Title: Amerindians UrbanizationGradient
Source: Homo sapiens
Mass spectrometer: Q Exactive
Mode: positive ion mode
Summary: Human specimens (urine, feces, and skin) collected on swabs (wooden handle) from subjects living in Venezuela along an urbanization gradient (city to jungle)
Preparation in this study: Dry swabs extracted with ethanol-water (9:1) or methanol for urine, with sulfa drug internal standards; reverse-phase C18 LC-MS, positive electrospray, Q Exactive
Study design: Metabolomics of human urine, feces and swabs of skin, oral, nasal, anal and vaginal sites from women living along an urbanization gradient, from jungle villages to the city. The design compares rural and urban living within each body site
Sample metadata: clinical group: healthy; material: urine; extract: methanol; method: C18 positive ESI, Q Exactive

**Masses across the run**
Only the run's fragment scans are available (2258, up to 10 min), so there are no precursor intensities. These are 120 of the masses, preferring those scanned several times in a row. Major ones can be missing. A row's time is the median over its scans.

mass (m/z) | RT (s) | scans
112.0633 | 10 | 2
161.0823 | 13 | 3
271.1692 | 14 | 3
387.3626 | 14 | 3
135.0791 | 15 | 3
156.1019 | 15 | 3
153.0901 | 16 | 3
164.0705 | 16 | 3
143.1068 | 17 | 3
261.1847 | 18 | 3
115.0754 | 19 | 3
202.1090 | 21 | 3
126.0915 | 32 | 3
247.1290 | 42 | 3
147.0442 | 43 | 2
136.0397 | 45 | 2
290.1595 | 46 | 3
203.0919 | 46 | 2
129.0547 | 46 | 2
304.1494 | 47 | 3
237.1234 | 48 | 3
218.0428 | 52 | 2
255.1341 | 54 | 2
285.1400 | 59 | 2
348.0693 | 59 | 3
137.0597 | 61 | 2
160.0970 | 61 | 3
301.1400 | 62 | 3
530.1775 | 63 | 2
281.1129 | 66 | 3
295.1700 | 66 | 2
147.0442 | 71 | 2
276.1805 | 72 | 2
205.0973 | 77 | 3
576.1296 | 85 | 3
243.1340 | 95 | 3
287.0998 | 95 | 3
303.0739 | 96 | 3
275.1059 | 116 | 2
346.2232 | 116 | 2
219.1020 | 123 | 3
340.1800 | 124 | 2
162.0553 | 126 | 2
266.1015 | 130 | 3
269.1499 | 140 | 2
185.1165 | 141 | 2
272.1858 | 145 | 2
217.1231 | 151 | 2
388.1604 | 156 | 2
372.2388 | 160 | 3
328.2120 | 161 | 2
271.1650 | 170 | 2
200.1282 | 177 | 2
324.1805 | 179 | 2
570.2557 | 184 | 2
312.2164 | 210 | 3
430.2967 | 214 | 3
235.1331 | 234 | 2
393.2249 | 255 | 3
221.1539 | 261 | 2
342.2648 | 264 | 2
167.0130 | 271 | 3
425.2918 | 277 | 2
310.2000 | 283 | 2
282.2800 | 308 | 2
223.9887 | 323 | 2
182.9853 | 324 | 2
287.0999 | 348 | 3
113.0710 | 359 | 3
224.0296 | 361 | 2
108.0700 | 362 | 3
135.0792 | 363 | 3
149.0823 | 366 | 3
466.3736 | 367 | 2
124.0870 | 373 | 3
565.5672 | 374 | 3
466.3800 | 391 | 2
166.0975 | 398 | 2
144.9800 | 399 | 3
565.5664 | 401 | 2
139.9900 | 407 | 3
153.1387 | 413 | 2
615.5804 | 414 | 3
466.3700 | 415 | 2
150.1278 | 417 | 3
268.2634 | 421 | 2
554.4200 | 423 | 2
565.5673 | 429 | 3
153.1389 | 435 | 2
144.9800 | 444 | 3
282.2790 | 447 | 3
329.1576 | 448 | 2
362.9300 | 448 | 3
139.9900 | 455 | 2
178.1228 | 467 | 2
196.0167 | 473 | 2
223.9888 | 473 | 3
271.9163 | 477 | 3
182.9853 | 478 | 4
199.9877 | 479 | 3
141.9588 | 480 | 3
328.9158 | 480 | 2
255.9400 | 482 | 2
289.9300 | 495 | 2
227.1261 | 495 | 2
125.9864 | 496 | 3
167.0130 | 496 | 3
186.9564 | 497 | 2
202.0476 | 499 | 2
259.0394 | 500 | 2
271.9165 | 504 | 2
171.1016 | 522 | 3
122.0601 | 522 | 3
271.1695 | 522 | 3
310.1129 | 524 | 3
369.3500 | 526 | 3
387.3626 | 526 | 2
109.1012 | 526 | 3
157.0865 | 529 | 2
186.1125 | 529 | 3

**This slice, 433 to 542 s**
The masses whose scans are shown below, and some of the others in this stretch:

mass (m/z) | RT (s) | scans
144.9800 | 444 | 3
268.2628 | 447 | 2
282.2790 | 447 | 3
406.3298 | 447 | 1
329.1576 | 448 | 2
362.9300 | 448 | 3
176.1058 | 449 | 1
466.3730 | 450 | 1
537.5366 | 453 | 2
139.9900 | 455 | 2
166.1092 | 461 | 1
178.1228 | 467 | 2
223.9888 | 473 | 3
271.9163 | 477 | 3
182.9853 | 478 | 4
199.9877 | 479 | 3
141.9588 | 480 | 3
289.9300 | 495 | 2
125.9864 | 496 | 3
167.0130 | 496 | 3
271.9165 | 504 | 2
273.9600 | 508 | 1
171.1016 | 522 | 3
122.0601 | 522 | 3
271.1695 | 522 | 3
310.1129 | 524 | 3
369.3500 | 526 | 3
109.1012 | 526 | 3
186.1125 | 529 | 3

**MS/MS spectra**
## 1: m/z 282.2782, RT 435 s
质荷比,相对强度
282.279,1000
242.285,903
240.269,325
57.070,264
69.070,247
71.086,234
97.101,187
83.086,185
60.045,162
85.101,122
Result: Tentative composition C18H36NO+. (p = 0.61).
Candidates for C18H37NO2 [M+H-H2O]+, with the chance of each:
N-[(2S,3R)-3-hydroxyhexadecan-2-yl]acetamide, CCCCCCCCCCCCCC(O)C(C)NC(C)=O: 13%
N-(16-hydroxyhexadecyl)acetamide, CC(=O)NCCCCCCCCCCCCCCCCO: 5%
N-(1-hydroxyhexadecan-2-yl)acetamide, CCCCCCCCCCCCCCC(CO)NC(C)=O: 3%
not listed: 79%
Peak assignments:
282.279 C18H36NO+ precursor
240.269 C16H34N+
97.101 C7H13+
85.101 C6H13+
83.086 C6H11+
71.086 C5H11+
69.070 C5H9+
60.045 C2H6NO+
57.070 C4H9+

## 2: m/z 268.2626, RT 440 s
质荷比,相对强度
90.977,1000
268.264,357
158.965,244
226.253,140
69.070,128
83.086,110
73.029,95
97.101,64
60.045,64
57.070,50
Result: Tentative composition C17H34NO+. A better scan would help confirm this. Some main peaks are unassigned, so the spectrum may be mixed.

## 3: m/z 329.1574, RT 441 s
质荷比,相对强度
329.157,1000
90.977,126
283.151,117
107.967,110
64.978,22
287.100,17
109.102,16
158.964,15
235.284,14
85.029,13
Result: Tentative composition C14H26NaO7+. This ion alone may not settle the call.

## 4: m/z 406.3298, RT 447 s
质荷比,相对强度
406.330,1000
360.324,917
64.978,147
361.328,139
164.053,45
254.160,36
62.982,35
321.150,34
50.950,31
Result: The ion is C23H45NNaO3+. This ion alone may not settle the call. (p = 0.91).
Peak assignments:
406.330 C23H45NNaO3+ precursor
360.324 C22H43NNaO+

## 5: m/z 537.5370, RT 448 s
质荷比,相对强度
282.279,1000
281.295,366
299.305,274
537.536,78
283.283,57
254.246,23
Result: Tentatively N-[2-(hexadecanoylamino)ethyl]hexadecanamide, CCCCCCCCCCCCCCCC(=O)NCCNC(=O)CCCCCCCCCCCCCCC or a related isomer (C34H68N2O2, [M+H]+). (p = 0.68). Likely class: Fatty Acyls.
Peak assignments:
537.536 C34H69N2O2+ precursor
299.305 C18H39N2O+
282.279 C18H36NO+
281.295 C18H37N2+

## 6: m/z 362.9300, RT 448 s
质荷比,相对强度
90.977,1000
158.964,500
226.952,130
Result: Likely salt cluster ion. (p = 0.97)

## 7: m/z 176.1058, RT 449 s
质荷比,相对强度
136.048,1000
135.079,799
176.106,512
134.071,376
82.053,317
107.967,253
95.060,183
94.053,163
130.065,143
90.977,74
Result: Low-mass fragments fit 134.071 C7H8N3+, 130.065 C9H8N+. Formula: undetermined. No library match.

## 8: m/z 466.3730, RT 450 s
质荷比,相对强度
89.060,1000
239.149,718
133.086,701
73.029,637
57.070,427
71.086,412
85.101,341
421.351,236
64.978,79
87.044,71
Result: Ion C24H52NO7+, likely [M+NH4]+ of C24H48O7; structure open. A better scan would help confirm this. (p = 0.72).
Candidates for C24H48O7 [M+NH4]+, with the chance of each:
CCCCCCCCCCCCCC(=O)OCCOCCOCCOCCOCCO: 5%
CCCCCCCCCCCCCOCCOCCOCCOCCOCCOC=O (in silico): 5%
CCCCCCCCCCCCOCCOCCOCCOCCOCCOC(C)=O: 3%
not listed: 87%
Peak assignments:
421.351 C23H49O6+
239.149 C10H23O6+
87.044 C4H7O2+
85.101 C6H13+
73.029 C3H5O2+
71.086 C5H11+
57.070 C4H9+

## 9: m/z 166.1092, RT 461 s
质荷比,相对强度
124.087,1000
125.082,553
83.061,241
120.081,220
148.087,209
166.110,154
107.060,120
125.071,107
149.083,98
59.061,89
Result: The ion is C7H12N5+. (p = 1.00).
Peak assignments:
166.110 C7H12N5+ precursor
149.083 C7H9N4+
125.082 C5H9N4+
124.087 C6H10N3+
107.060 C6H7N2+
83.061 C4H7N2+
59.061 C2H7N2+

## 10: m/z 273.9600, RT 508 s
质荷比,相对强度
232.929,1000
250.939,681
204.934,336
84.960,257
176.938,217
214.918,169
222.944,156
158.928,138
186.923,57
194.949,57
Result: Likely inorganic or metal-containing ion. (p = 0.80)

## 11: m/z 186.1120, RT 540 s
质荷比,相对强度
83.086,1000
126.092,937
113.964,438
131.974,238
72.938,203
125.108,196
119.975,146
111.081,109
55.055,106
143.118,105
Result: Ion C9H16NO3+, likely [M+H]+ of C9H15NO3; structure open. (p = 0.88).
Peak assignments:
126.092 C7H12NO+
111.081 C7H11O+
83.086 C6H11+
55.055 C4H7+

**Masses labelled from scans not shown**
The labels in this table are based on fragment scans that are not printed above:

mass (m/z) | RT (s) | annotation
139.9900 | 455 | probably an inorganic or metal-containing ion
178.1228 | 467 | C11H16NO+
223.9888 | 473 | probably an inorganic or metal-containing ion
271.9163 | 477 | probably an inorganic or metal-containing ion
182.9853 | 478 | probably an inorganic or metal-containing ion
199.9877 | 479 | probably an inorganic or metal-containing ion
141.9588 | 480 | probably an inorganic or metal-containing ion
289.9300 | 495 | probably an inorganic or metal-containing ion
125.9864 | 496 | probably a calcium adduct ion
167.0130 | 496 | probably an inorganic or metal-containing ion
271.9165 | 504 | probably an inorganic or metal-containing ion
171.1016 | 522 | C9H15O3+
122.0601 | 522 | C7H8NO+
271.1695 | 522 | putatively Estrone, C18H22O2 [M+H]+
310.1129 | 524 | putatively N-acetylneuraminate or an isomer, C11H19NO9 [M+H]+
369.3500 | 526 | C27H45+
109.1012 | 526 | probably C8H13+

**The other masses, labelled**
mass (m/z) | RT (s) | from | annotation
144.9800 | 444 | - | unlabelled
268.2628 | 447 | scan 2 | tentatively C17H34NO+ (the spectrum may be mixed)
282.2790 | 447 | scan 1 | tentatively C18H36NO+
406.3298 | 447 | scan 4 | probably C23H45NNaO3+
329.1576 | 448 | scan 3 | tentatively C14H26NaO7+
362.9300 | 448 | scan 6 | probably a salt cluster ion
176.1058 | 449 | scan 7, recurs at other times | unlabelled (perhaps background, or a peak's tail)
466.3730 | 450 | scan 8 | probably C24H48O7 [M+NH4]+
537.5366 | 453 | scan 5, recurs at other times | tentatively N-[2-(hexadecanoylamino)ethyl]hexadecanamide or an isomer, C34H68N2O2 [M+H]+, usually a lab contaminant (perhaps background, or a peak's tail)
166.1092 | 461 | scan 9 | C7H12N5+
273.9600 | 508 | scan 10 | probably an inorganic or metal-containing ion
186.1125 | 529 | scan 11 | probably C9H15NO3 [M+H]+